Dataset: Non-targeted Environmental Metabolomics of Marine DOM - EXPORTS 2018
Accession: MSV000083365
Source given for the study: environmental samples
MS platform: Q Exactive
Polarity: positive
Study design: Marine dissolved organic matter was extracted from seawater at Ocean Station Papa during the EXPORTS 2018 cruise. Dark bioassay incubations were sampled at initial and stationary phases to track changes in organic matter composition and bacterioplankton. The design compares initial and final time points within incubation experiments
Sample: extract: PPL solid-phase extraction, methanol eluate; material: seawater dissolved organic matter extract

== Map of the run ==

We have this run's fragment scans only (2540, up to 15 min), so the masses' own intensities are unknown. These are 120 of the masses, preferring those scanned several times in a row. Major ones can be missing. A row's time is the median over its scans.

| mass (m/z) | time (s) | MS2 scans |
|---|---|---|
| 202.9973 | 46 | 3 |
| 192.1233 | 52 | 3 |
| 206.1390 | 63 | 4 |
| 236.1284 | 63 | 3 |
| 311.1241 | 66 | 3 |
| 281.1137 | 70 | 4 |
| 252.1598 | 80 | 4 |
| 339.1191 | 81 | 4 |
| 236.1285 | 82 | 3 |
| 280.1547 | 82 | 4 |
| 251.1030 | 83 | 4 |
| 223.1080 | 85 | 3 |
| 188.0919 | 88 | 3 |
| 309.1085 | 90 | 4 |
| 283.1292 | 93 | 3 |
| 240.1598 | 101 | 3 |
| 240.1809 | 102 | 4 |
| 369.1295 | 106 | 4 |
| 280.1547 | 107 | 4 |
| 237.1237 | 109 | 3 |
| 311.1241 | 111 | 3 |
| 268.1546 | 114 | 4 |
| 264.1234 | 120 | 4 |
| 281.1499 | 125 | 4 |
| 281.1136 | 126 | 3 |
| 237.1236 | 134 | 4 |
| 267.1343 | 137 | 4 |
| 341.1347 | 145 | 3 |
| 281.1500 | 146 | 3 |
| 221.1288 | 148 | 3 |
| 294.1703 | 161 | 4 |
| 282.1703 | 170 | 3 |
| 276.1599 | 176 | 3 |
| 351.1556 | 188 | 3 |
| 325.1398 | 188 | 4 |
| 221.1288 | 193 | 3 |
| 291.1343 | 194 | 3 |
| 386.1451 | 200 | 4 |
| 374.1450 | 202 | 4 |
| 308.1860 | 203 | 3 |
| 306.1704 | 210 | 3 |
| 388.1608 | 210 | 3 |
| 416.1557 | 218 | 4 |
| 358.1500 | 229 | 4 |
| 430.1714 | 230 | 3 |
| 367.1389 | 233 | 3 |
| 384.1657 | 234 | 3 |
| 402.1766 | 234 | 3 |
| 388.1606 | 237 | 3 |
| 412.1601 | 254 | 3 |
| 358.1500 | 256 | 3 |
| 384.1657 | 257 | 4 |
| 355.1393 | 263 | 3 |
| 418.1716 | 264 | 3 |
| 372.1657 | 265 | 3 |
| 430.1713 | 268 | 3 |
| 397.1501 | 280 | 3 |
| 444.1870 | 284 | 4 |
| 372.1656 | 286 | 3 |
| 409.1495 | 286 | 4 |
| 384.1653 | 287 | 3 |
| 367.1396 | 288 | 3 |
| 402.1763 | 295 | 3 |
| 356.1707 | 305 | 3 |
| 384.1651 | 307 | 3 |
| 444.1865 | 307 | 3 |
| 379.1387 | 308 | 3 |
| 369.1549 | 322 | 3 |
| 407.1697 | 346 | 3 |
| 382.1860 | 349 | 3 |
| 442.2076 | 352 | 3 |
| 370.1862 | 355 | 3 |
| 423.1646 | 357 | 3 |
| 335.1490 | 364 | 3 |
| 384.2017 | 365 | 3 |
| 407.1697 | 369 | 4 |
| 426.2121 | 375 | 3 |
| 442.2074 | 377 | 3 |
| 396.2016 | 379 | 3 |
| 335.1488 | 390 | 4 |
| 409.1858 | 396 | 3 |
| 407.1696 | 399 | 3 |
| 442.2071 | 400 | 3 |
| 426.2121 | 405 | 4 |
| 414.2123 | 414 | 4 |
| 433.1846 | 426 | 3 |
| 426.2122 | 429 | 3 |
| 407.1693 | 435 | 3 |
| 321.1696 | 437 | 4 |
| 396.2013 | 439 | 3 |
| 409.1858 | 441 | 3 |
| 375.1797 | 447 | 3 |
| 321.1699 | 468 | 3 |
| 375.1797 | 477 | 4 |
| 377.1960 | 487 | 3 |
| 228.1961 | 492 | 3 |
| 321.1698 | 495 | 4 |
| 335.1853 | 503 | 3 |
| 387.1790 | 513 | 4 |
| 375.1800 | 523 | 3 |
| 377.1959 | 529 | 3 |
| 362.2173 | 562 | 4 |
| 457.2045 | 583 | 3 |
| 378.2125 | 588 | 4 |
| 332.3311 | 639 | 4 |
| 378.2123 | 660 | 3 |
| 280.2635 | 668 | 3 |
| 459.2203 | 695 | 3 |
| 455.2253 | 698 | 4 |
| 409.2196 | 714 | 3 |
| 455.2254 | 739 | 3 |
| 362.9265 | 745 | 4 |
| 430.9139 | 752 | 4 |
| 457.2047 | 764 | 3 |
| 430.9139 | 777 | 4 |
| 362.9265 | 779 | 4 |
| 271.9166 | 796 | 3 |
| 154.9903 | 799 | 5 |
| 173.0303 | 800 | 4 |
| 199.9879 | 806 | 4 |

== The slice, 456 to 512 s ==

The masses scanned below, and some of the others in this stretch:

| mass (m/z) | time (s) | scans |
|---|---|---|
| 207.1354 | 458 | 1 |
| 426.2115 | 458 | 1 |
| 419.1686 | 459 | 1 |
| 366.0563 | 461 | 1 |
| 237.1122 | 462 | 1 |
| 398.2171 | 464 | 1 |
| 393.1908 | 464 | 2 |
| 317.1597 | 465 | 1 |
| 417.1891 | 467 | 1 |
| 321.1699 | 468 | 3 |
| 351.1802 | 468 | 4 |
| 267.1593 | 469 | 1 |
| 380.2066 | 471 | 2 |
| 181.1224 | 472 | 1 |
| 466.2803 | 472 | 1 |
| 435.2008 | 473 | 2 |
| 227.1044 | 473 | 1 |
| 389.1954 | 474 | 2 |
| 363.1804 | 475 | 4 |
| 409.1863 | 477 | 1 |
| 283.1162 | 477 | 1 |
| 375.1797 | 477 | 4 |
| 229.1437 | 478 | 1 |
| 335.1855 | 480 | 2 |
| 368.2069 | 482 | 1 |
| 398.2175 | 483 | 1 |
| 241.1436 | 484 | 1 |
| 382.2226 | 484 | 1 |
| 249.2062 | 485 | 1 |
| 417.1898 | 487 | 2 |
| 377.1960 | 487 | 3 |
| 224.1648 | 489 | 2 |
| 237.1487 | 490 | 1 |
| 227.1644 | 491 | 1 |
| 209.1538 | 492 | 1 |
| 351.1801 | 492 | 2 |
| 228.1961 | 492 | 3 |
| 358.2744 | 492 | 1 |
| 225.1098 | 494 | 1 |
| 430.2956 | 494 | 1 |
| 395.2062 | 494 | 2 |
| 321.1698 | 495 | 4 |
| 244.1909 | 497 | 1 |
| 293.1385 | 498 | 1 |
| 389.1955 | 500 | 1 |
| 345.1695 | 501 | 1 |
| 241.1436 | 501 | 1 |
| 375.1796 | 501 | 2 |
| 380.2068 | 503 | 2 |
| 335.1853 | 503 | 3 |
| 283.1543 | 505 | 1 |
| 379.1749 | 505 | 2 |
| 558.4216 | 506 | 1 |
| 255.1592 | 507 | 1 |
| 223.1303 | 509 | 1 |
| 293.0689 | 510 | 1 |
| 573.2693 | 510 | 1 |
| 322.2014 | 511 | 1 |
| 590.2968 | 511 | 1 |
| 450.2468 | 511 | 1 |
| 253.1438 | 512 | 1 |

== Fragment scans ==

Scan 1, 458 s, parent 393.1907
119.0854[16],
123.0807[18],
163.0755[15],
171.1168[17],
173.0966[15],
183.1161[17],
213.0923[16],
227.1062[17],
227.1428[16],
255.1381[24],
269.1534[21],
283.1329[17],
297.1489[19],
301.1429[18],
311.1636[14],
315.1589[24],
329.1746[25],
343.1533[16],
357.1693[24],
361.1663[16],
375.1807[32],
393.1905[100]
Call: Ion C21H29O7+, likely [M+H]+ of C21H28O7; structure open.
Assigned peaks: 393.1905 = C21H29O7+ (precursor); 375.1807 = C21H27O6+ (loss of H2O); 357.1693 = C21H25O5+ (loss of 2 H2O); 343.1533 = C20H23O5+; 329.1746 = C20H25O4+ (loss of CH2O2 + H2O); 315.1589 = C19H23O4+ (loss of C2H6O3); 311.1636 = C20H23O3+; 301.1429 = C18H21O4+ (loss of C3H8O3); 297.1489 = C19H21O3+; 283.1329 = C18H19O3+; 269.1534 = C18H21O2+; 255.1381 = C17H19O2+; 227.1428 = C16H19O+; 227.1062 = C15H15O2+; 183.1161 = C14H15+; 173.0966 = C12H13O+; 171.1168 = C13H15+; 163.0755 = C10H11O2+; 119.0854 = C9H11+

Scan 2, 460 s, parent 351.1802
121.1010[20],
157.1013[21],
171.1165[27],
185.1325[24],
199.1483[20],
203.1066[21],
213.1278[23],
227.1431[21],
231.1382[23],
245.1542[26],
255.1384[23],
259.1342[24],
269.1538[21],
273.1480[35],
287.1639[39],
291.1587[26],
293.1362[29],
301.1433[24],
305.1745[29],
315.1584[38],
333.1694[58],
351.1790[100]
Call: Ion C19H27O6+, likely [M+H]+ of C19H26O6; structure open.
Assigned peaks: 351.1790 = C19H27O6+ (precursor); 333.1694 = C19H25O5+ (loss of H2O); 315.1584 = C19H23O4+ (loss of 2 H2O); 305.1745 = C18H25O4+ (loss of CH2O2); 301.1433 = C18H21O4+; 291.1587 = C17H23O4+ (loss of C2H4O2); 287.1639 = C18H23O3+ (loss of CH2O2 + H2O); 273.1480 = C17H21O3+ (loss of C2H6O3); 269.1538 = C18H21O2+; 255.1384 = C17H19O2+; 245.1542 = C16H21O2+; 231.1382 = C15H19O2+; 227.1431 = C16H19O+; 213.1278 = C15H17O+; 203.1066 = C13H15O2+; 199.1483 = C15H19+; 185.1325 = C14H17+; 171.1165 = C13H15+; 157.1013 = C12H13+; 121.1010 = C9H13+

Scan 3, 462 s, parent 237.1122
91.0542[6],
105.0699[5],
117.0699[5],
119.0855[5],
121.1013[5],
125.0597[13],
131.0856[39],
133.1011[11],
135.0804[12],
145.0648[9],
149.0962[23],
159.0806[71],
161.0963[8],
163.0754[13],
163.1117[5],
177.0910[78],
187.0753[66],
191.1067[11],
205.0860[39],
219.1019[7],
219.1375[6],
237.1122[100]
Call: Ion formula C13H17O4+; adduct and structure open.
Assigned peaks: 237.1122 = C13H17O4+ (precursor); 219.1019 = C13H15O3+ (loss of H2O); 205.0860 = C12H13O3+ (loss of CH4O); 191.1067 = C12H15O2+ (loss of CH2O2); 187.0753 = C12H11O2+; 177.0910 = C11H13O2+ (loss of C2H4O2); 163.1117 = C11H15O+ (loss of C2H2O3); 163.0754 = C10H11O2+ (loss of C3H6O2); 161.0963 = C11H13O+ (loss of C2H4O3); 159.0806 = C11H11O+ (loss of C2H6O3); 149.0962 = C10H13O+ (loss of C3H4O3); 145.0648 = C10H9O+ (loss of C3H8O3); 135.0804 = C9H11O+; 133.1011 = C10H13+; 131.0856 = C10H11+; 125.0597 = C7H9O2+; 121.1013 = C9H13+; 119.0855 = C9H11+; 117.0699 = C9H9+; 105.0699 = C8H9+; 91.0542 = C7H7+

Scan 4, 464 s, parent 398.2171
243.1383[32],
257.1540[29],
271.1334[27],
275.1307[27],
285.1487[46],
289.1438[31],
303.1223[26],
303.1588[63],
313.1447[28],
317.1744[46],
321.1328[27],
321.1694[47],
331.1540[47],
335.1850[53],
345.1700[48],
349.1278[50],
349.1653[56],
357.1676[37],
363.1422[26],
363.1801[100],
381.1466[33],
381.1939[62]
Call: Ion C20H32NO7+, likely [M+NH4]+ of C20H28O7; structure open.
Assigned peaks: 363.1801 = C20H27O6+ (loss of H2O + NH3); 349.1653 = C19H25O6+; 345.1700 = C20H25O5+ (loss of 2 H2O + NH3); 335.1850 = C19H27O5+ (loss of CH5NO2); 331.1540 = C19H23O5+; 321.1694 = C18H25O5+ (loss of C2H7NO2); 321.1328 = C17H21O6+; 317.1744 = C19H25O4+; 313.1447 = C19H21O4+; 303.1588 = C18H23O4+; 303.1223 = C17H19O5+; 289.1438 = C17H21O4+; 285.1487 = C18H21O3+; 271.1334 = C17H19O3+; 257.1540 = C17H21O2+

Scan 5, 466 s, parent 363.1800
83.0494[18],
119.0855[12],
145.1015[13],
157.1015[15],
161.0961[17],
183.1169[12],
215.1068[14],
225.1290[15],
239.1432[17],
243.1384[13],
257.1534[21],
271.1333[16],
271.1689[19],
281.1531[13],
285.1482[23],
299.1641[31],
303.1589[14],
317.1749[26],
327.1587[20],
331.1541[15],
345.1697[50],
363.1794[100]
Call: Ion formula C20H27O6+; adduct and structure open.
Assigned peaks: 363.1794 = C20H27O6+ (precursor); 345.1697 = C20H25O5+ (loss of H2O); 331.1541 = C19H23O5+ (loss of CH4O); 327.1587 = C20H23O4+ (loss of 2 H2O); 317.1749 = C19H25O4+ (loss of CH2O2); 303.1589 = C18H23O4+ (loss of C2H4O2); 299.1641 = C19H23O3+ (loss of CH2O2 + H2O); 285.1482 = C18H21O3+ (loss of C2H6O3); 281.1531 = C19H21O2+; 271.1689 = C18H23O2+ (loss of C2H4O4); 271.1333 = C17H19O3+ (loss of C3H8O3); 257.1534 = C17H21O2+; 243.1384 = C16H19O2+; 239.1432 = C17H19O+; 215.1068 = C14H15O2+; 183.1169 = C14H15+; 161.0961 = C11H13O+; 157.1015 = C12H13+; 145.1015 = C11H13+; 119.0855 = C9H11+; 83.0494 = C5H7O+

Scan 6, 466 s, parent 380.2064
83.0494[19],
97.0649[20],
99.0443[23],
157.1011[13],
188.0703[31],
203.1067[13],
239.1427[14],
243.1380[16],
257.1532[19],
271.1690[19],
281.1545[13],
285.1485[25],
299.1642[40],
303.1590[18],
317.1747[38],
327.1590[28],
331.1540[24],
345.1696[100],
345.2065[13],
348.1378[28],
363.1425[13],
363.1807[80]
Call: Ion formula C20H30NO6+; adduct and structure open.
Assigned peaks: 363.1807 = C20H27O6+ (loss of NH3); 345.1696 = C20H25O5+ (loss of H2O + NH3); 331.1540 = C19H23O5+; 327.1590 = C20H23O4+ (loss of 2 H2O + NH3); 317.1747 = C19H25O4+ (loss of CH5NO2); 303.1590 = C18H23O4+ (loss of C2H7NO2); 299.1642 = C19H23O3+; 285.1485 = C18H21O3+; 281.1545 = C19H21O2+; 271.1690 = C18H23O2+; 257.1532 = C17H21O2+; 243.1380 = C16H19O2+; 239.1427 = C17H19O+; 203.1067 = C13H15O2+; 188.0703 = C11H10NO2+; 157.1011 = C12H13+; 99.0443 = C5H7O2+; 97.0649 = C6H9O+; 83.0494 = C5H7O+

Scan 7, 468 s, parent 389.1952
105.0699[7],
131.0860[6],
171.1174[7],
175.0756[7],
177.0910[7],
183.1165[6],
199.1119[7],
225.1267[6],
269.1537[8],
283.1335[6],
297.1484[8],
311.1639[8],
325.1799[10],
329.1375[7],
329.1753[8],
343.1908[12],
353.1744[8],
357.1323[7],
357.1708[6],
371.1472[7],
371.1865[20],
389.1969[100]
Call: Ion formula probably C22H29O6+.
Assigned peaks: 389.1969 = C22H29O6+ (precursor); 371.1865 = C22H27O5+ (loss of H2O); 357.1708 = C21H25O5+ (loss of CH4O); 353.1744 = C22H25O4+ (loss of 2 H2O); 343.1908 = C21H27O4+ (loss of CH2O2); 329.1753 = C20H25O4+ (loss of C2H4O2); 329.1375 = C19H21O5+ (loss of C3H8O); 325.1799 = C21H25O3+ (loss of CH2O2 + H2O); 311.1639 = C20H23O3+ (loss of C2H6O3); 297.1484 = C19H21O3+ (loss of C3H8O3); 283.1335 = C18H19O3+; 269.1537 = C18H21O2+; 225.1267 = C16H17O+; 199.1119 = C14H15O+; 183.1165 = C14H15+; 177.0910 = C11H13O2+; 175.0756 = C11H11O2+; 171.1174 = C13H15+; 131.0860 = C10H11+; 105.0699 = C8H9+

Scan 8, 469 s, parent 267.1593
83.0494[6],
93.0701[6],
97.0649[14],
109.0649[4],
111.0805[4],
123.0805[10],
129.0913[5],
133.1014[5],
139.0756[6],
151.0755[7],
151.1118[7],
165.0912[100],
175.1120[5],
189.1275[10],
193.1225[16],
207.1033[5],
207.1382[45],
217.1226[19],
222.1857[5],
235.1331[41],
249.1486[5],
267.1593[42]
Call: Ion formula C15H23O4+; adduct and structure open.
Assigned peaks: 267.1593 = C15H23O4+ (precursor); 249.1486 = C15H21O3+ (loss of H2O); 235.1331 = C14H19O3+ (loss of CH4O); 217.1226 = C14H17O2+; 207.1382 = C13H19O2+ (loss of C2H4O2); 193.1225 = C12H17O2+ (loss of C3H6O2); 189.1275 = C13H17O+ (loss of C2H6O3); 175.1120 = C12H15O+ (loss of C3H8O3); 165.0912 = C10H13O2+; 151.1118 = C10H15O+; 151.0755 = C9H11O2+; 139.0756 = C8H11O2+; 133.1014 = C10H13+; 129.0913 = C7H13O2+; 111.0805 = C7H11O+; 109.0649 = C7H9O+; 97.0649 = C6H9O+; 93.0701 = C7H9+; 83.0494 = C5H7O+

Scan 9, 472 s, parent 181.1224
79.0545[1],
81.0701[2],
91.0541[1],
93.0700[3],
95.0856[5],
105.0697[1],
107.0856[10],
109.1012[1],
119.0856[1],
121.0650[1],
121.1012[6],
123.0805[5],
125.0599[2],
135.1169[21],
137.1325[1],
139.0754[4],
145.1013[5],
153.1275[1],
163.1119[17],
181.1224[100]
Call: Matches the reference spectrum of Dihydroactinidiolide. Formula C11H16O2, ion [M+H]+, structure CC1(C)CCCC2(C)OC(=O)C=C12.
Assigned peaks: 181.1224 = C11H17O2+ (precursor); 163.1119 = C11H15O+ (loss of H2O); 153.1275 = C10H17O+ (loss of CO); 145.1013 = C11H13+ (loss of 2 H2O); 139.0754 = C8H11O2+ (loss of C3H6); 137.1325 = C10H17+ (loss of CO2); 135.1169 = C10H15+ (loss of CH2O2); 125.0599 = C7H9O2+ (loss of C4H8); 121.1012 = C9H13+ (loss of C2H4O2); 121.0650 = C8H9O+ (loss of C3H8O); 119.0856 = C9H11+ (loss of C2H6O2); 109.1012 = C8H13+ (loss of C3H4O2); 107.0856 = C8H11+ (loss of C3H6O2); 105.0697 = C8H9+ (loss of C3H8O2); 95.0856 = C7H11+ (loss of C4H6O2); 93.0700 = C7H9+ (loss of C4H8O2); 91.0541 = C7H7+ (loss of C4H10O2); 81.0701 = C6H9+; 79.0545 = C6H7+

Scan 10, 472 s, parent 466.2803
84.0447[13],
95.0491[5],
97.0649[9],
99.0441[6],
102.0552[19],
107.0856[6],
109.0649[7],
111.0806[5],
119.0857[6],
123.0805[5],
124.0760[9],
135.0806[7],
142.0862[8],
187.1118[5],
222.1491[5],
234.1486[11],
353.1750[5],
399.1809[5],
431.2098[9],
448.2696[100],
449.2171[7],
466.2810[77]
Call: Ion formula C25H40NO7+; adduct and structure open.
Assigned peaks: 466.2810 = C25H40NO7+ (precursor); 448.2696 = C25H38NO6+ (loss of H2O); 353.1750 = C22H25O4+; 234.1486 = C14H20NO2+; 222.1491 = C13H20NO2+; 187.1118 = C13H15O+; 142.0862 = C7H12NO2+; 135.0806 = C9H11O+; 124.0760 = C7H10NO+; 119.0857 = C9H11+; 111.0806 = C7H11O+; 109.0649 = C7H9O+; 107.0856 = C8H11+; 102.0552 = C4H8NO2+; 99.0441 = C5H7O2+; 97.0649 = C6H9O+; 95.0491 = C6H7O+; 84.0447 = C4H6NO+

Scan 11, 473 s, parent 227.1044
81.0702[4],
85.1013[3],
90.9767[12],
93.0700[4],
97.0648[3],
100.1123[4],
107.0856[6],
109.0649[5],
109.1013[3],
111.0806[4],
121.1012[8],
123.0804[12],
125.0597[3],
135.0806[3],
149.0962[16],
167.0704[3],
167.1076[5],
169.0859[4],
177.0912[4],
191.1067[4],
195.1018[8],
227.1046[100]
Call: Ion formula C13H16NaO2+; adduct and structure open. This ion alone may not settle the call.
Assigned peaks: 227.1046 = C13H16NaO2+ (precursor); 191.1067 = C12H15O2+ (loss of CHNa); 177.0912 = C11H13O2+ (loss of C2H3Na); 167.1076 = C10H15O2+ (loss of C3HNa); 149.0962 = C10H13O+ (loss of C3H3NaO); 135.0806 = C9H11O+ (loss of C4H5NaO); 125.0597 = C7H9O2+; 121.1012 = C9H13+; 111.0806 = C7H11O+; 109.1013 = C8H13+; 109.0649 = C7H9O+; 107.0856 = C8H11+; 97.0648 = C6H9O+; 93.0700 = C7H9+; 85.1013 = C6H13+; 81.0702 = C6H9+

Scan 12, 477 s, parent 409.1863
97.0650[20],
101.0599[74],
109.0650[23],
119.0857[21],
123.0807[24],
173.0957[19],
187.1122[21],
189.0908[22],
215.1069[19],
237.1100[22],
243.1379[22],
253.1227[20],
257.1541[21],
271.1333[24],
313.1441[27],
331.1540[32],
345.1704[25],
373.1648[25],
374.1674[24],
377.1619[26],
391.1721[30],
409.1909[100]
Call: Precursor loses 2 H2O to 373.1648, CH2O2 + H2O to 345.1704. Fragments with one fitting formula: 119.0857 C9H11+, 109.0650 C7H9O+, 101.0599 C5H9O2+, 97.0650 C6H9O+.

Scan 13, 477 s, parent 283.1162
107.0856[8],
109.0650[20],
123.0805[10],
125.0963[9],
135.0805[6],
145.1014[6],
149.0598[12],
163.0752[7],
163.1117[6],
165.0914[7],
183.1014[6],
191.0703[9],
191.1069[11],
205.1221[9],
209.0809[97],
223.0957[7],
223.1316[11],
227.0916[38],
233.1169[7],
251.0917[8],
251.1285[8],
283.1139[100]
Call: Fragments with one fitting formula: 165.0914 C10H13O2+, 163.1117 C11H15O+, 145.1014 C11H13+, 135.0805 C9H11O+, 125.0963 C8H13O+, 109.0650 C7H9O+, 107.0856 C8H11+.

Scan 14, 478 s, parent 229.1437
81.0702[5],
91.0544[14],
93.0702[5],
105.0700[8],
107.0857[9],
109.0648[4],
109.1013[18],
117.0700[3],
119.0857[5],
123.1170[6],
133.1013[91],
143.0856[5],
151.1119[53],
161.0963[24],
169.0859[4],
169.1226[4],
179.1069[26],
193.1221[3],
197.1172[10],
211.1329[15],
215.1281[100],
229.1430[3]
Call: Ion C12H21O4+, likely [M+H]+ of C12H20O4; structure open.
Assigned peaks: 229.1430 = C12H21O4+ (precursor); 215.1281 = C11H19O4+ (loss of CH2); 211.1329 = C12H19O3+ (loss of H2O); 197.1172 = C11H17O3+ (loss of CH4O); 179.1069 = C11H15O2+; 169.1226 = C10H17O2+ (loss of C2H4O2); 169.0859 = C9H13O3+ (loss of C3H8O); 161.0963 = C11H13O+; 151.1119 = C10H15O+ (loss of C2H6O3); 143.0856 = C11H11+; 133.1013 = C10H13+; 123.1170 = C9H15+; 119.0857 = C9H11+; 109.1013 = C8H13+; 109.0648 = C7H9O+; 107.0857 = C8H11+; 105.0700 = C8H9+; 93.0702 = C7H9+; 91.0544 = C7H7+; 81.0702 = C6H9+

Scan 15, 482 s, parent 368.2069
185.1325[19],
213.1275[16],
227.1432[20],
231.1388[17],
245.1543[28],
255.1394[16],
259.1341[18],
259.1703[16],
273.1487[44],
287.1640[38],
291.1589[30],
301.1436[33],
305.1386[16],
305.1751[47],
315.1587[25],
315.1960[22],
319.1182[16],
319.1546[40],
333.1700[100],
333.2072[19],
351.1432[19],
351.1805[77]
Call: Ion C19H30NO6+, likely [M+NH4]+ of C19H26O6; structure open.
Assigned peaks: 351.1805 = C19H27O6+ (loss of NH3); 333.1700 = C19H25O5+ (loss of H2O + NH3); 319.1546 = C18H23O5+; 315.1587 = C19H23O4+ (loss of 2 H2O + NH3); 305.1751 = C18H25O4+ (loss of CH5NO2); 305.1386 = C17H21O5+; 301.1436 = C18H21O4+; 291.1589 = C17H23O4+ (loss of C2H7NO2); 287.1640 = C18H23O3+; 273.1487 = C17H21O3+; 259.1703 = C17H23O2+; 245.1543 = C16H21O2+; 231.1388 = C15H19O2+; 227.1432 = C16H19O+; 185.1325 = C14H17+

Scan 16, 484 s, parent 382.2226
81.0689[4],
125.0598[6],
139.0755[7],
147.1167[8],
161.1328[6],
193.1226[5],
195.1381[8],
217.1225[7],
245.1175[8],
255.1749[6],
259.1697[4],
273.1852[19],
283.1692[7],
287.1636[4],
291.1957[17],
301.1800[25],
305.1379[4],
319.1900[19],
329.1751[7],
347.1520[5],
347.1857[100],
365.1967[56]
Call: Ion C20H32NO6+, likely [M+NH4]+ of C20H28O6; structure open.
Assigned peaks: 365.1967 = C20H29O6+ (loss of NH3); 347.1857 = C20H27O5+ (loss of H2O + NH3); 329.1751 = C20H25O4+ (loss of 2 H2O + NH3); 319.1900 = C19H27O4+ (loss of CH5NO2); 305.1379 = C17H21O5+; 301.1800 = C19H25O3+; 291.1957 = C18H27O3+ (loss of C2H5NO3); 287.1636 = C18H23O3+; 283.1692 = C19H23O2+; 273.1852 = C18H25O2+; 259.1697 = C17H23O2+; 255.1749 = C18H23O+; 217.1225 = C14H17O2+; 195.1381 = C12H19O2+; 193.1226 = C12H17O2+; 161.1328 = C12H17+; 147.1167 = C11H15+; 139.0755 = C8H11O2+; 125.0598 = C7H9O2+

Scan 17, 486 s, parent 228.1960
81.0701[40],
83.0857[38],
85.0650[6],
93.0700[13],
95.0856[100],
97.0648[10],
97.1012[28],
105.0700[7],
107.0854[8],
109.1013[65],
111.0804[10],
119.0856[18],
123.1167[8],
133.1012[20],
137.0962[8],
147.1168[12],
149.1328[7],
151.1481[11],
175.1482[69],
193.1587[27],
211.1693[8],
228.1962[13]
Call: Ion formula C13H26NO2+; adduct and structure open. Class: Fatty Acyls.
Assigned peaks: 228.1962 = C13H26NO2+ (precursor); 211.1693 = C13H23O2+ (loss of NH3); 193.1587 = C13H21O+ (loss of H2O + NH3); 175.1482 = C13H19+ (loss of 2 H2O + NH3); 151.1481 = C11H19+ (loss of C2H7NO2); 149.1328 = C11H17+; 147.1168 = C11H15+; 133.1012 = C10H13+; 123.1167 = C9H15+; 119.0856 = C9H11+; 111.0804 = C7H11O+; 109.1013 = C8H13+; 107.0854 = C8H11+; 105.0700 = C8H9+; 97.1012 = C7H13+; 97.0648 = C6H9O+; 95.0856 = C7H11+; 93.0700 = C7H9+; 85.0650 = C5H9O+; 83.0857 = C6H11+; 81.0701 = C6H9+

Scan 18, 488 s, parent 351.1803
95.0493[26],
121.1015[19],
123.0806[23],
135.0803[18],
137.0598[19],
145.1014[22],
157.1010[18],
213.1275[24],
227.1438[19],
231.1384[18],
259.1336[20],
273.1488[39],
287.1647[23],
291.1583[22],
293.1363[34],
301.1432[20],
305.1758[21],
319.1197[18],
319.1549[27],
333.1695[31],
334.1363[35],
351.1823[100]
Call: Ion C19H27O6+, likely [M+H]+ of C19H26O6; structure open. This scan alone may not settle the call.
Assigned peaks: 351.1823 = C19H27O6+ (precursor); 333.1695 = C19H25O5+ (loss of H2O); 319.1549 = C18H23O5+ (loss of CH4O); 305.1758 = C18H25O4+ (loss of CH2O2); 301.1432 = C18H21O4+; 291.1583 = C17H23O4+ (loss of C2H4O2); 287.1647 = C18H23O3+ (loss of CH2O2 + H2O); 273.1488 = C17H21O3+ (loss of C2H6O3); 259.1336 = C16H19O3+ (loss of C3H8O3); 231.1384 = C15H19O2+; 227.1438 = C16H19O+; 213.1275 = C15H17O+; 157.1010 = C12H13+; 145.1014 = C11H13+; 137.0598 = C8H9O2+; 135.0803 = C9H11O+; 121.1015 = C9H13+; 95.0493 = C6H7O+

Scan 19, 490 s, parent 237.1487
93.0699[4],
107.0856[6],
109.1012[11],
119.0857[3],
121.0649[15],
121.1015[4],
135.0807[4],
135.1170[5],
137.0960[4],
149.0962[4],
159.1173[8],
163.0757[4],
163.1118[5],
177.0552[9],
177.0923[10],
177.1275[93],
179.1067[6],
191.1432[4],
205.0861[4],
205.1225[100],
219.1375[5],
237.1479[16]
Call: Ion C14H21O3+, likely [M+H]+ of C14H20O3; structure open.
Assigned peaks: 237.1479 = C14H21O3+ (precursor); 219.1375 = C14H19O2+ (loss of H2O); 205.1225 = C13H17O2+ (loss of CH4O); 179.1067 = C11H15O2+ (loss of C3H6O); 177.1275 = C12H17O+ (loss of C2H4O2); 163.1118 = C11H15O+ (loss of C3H6O2); 159.1173 = C12H15+ (loss of C2H6O3); 137.0960 = C9H13O+; 135.1170 = C10H15+; 121.0649 = C8H9O+; 109.1012 = C8H13+; 107.0856 = C8H11+; 93.0699 = C7H9+

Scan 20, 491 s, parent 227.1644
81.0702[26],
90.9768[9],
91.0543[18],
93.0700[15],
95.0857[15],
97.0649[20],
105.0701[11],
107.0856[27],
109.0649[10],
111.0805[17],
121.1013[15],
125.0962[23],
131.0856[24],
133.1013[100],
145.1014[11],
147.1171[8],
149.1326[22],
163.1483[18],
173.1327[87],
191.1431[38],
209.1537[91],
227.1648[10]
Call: Ion formula C13H23O3+; adduct and structure open.
Assigned peaks: 227.1648 = C13H23O3+ (precursor); 209.1537 = C13H21O2+ (loss of H2O); 191.1431 = C13H19O+ (loss of 2 H2O); 173.1327 = C13H17+ (loss of 3 H2O); 163.1483 = C12H19+ (loss of CH2O2 + H2O); 149.1326 = C11H17+ (loss of C2H6O3); 147.1171 = C11H15+; 145.1014 = C11H13+; 133.1013 = C10H13+; 131.0856 = C10H11+; 125.0962 = C8H13O+; 121.1013 = C9H13+; 111.0805 = C7H11O+; 109.0649 = C7H9O+; 107.0856 = C8H11+; 105.0701 = C8H9+; 97.0649 = C6H9O+; 95.0857 = C7H11+; 93.0700 = C7H9+; 91.0543 = C7H7+; 81.0702 = C6H9+

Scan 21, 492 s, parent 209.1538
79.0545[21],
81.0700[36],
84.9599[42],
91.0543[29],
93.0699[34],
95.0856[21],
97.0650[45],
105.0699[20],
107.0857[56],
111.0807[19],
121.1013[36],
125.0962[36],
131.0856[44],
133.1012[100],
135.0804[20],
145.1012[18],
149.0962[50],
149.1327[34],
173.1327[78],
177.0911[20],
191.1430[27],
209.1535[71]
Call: Ion formula C13H21O2+; adduct and structure open.
Assigned peaks: 209.1535 = C13H21O2+ (precursor); 191.1430 = C13H19O+ (loss of H2O); 173.1327 = C13H17+ (loss of 2 H2O); 149.1327 = C11H17+ (loss of C2H4O2); 149.0962 = C10H13O+ (loss of C3H8O); 145.1012 = C11H13+; 135.0804 = C9H11O+ (loss of C4H10O); 133.1012 = C10H13+ (loss of C3H8O2); 131.0856 = C10H11+; 125.0962 = C8H13O+ (loss of C5H8O); 121.1013 = C9H13+ (loss of C4H8O2); 111.0807 = C7H11O+ (loss of C6H10O); 107.0857 = C8H11+; 105.0699 = C8H9+; 97.0650 = C6H9O+; 95.0856 = C7H11+; 93.0699 = C7H9+; 91.0543 = C7H7+; 81.0700 = C6H9+; 79.0545 = C6H7+

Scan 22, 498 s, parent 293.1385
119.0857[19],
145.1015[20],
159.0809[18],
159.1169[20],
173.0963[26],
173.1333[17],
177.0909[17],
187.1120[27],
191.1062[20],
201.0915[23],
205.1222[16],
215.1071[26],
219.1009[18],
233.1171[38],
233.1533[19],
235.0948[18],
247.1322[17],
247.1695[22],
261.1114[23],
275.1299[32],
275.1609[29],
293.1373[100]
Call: Ion formula C16H21O5+; adduct and structure open.
Assigned peaks: 293.1373 = C16H21O5+ (precursor); 261.1114 = C15H17O4+ (loss of CH4O); 247.1322 = C15H19O3+ (loss of CH2O2); 233.1171 = C14H17O3+ (loss of C2H4O2); 219.1009 = C13H15O3+ (loss of C3H6O2); 215.1071 = C14H15O2+ (loss of C2H6O3); 205.1222 = C13H17O2+ (loss of C3H4O3); 201.0915 = C13H13O2+ (loss of C3H8O3); 191.1062 = C12H15O2+; 187.1120 = C13H15O+; 177.0909 = C11H13O2+; 173.1333 = C13H17+; 173.0963 = C12H13O+; 159.1169 = C12H15+; 159.0809 = C11H11O+; 145.1015 = C11H13+; 119.0857 = C9H11+

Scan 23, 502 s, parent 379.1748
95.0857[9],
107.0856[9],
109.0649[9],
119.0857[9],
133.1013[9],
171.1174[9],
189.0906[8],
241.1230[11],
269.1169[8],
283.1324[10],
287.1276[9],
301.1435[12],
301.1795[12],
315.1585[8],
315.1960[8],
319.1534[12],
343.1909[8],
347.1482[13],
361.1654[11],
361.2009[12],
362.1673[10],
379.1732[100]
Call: Ion C20H27O7+, likely [M+H]+ of C20H26O7; structure open.
Candidates for C20H26O7 [M+H]+, with the chance of each: COC(=O)CC1OC(=O)C=C2C3(C)CCCC(C)(C(C)=O)C3C(O)C3OC213 5%; Chaparrinone, CC1=CC(=O)C(O)C2(C)C1CC1OC(=O)CC3C(C)C(O)C4(O)OCC13C42 5%; something else 90%
Assigned peaks: 379.1732 = C20H27O7+ (precursor); 361.1654 = C20H25O6+ (loss of H2O); 347.1482 = C19H23O6+ (loss of CH4O); 319.1534 = C18H23O5+ (loss of C2H4O2); 315.1585 = C19H23O4+ (loss of CH2O2 + H2O); 301.1795 = C19H25O3+ (loss of CH2O4); 301.1435 = C18H21O4+ (loss of C2H6O3); 287.1276 = C17H19O4+ (loss of C3H8O3); 283.1324 = C18H19O3+; 269.1169 = C17H17O3+; 241.1230 = C16H17O2+; 189.0906 = C12H13O2+; 171.1174 = C13H15+; 133.1013 = C10H13+; 119.0857 = C9H11+; 109.0649 = C7H9O+; 107.0856 = C8H11+; 95.0857 = C7H11+

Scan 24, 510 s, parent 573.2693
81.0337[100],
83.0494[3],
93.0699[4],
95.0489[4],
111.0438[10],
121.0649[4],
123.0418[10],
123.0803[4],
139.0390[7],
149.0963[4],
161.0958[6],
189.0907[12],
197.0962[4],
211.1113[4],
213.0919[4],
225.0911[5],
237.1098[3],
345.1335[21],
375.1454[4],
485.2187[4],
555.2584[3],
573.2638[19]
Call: Ion formula C31H41O10+; adduct and structure open.
Assigned peaks: 573.2638 = C31H41O10+ (precursor); 485.2187 = C27H33O8+ (loss of C4H8O2); 345.1335 = C19H21O6+; 225.0911 = C15H13O2+; 189.0907 = C12H13O2+; 161.0958 = C11H13O+; 139.0390 = C7H7O3+; 111.0438 = C6H7O2+; 81.0337 = C5H5O+

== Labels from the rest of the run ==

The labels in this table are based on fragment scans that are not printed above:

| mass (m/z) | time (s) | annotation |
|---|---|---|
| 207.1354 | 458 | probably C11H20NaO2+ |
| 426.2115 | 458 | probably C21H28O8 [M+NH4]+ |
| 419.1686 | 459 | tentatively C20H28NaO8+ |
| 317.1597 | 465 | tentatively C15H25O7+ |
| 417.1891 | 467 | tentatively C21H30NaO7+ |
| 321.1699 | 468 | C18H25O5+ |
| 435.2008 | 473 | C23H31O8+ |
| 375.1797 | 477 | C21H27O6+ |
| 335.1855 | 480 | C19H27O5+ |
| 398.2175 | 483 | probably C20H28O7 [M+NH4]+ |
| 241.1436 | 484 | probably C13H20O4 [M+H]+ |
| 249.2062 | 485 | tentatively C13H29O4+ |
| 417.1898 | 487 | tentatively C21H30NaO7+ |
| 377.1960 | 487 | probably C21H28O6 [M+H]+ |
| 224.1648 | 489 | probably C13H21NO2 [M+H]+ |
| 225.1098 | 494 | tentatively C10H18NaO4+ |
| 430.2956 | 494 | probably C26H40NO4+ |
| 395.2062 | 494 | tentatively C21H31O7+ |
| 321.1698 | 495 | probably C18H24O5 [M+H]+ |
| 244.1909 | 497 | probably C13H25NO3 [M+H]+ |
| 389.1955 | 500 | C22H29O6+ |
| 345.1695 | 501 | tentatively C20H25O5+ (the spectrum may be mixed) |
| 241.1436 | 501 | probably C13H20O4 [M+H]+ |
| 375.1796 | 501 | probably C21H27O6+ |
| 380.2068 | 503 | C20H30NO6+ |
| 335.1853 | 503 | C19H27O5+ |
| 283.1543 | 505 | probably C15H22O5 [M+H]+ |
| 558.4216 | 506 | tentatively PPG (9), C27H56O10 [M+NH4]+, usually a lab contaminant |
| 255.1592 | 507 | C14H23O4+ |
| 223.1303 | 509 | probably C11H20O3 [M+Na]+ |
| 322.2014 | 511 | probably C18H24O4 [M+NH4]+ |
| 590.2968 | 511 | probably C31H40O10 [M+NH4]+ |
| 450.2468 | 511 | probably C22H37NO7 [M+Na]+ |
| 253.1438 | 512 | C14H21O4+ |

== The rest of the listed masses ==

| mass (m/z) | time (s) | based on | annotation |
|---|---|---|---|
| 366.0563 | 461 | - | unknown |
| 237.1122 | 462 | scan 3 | C13H17O4+ |
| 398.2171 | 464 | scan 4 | probably C20H28O7 [M+NH4]+ |
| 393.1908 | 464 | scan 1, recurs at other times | probably C21H28O7 [M+H]+ (perhaps background, or a peak's tail) |
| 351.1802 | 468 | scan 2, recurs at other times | probably C19H26O6 [M+H]+ (perhaps background, or a peak's tail) |
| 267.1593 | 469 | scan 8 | C15H23O4+ |
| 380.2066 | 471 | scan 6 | C20H30NO6+ |
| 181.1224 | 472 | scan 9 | putatively Dihydroactinidiolide, C11H16O2 [M+H]+ |
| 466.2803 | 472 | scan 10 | C25H40NO7+ |
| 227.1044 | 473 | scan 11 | probably C13H16NaO2+ |
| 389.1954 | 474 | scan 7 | tentatively C22H29O6+ |
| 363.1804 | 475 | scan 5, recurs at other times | C20H27O6+ (perhaps background, or a peak's tail) |
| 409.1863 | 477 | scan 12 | unknown |
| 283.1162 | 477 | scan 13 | unknown |
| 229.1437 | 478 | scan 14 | probably C12H20O4 [M+H]+ |
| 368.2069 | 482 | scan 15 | probably C19H26O6 [M+NH4]+ |
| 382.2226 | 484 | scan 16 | probably C20H28O6 [M+NH4]+ |
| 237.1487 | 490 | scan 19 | probably C14H20O3 [M+H]+ |
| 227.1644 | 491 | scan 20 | C13H23O3+ |
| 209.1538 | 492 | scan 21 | C13H21O2+ |
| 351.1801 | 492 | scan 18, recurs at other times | probably C19H26O6 [M+H]+ (perhaps background, or a peak's tail) |
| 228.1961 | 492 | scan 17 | C13H26NO2+ |
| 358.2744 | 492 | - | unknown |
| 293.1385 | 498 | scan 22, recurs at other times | C16H21O5+ (perhaps background, or a peak's tail) |
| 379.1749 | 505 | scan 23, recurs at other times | probably C20H26O7 [M+H]+ (perhaps background, or a peak's tail) |
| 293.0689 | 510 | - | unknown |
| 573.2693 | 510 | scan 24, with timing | probably [M+H]+ of the molecule that gives 590.2968 (C31H40O10) |

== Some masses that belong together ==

- At 511 s, 2 masses probably come from one molecule, C31H40O10: 590.2968 [M+NH4]+ and 573.2693 [M+H]+.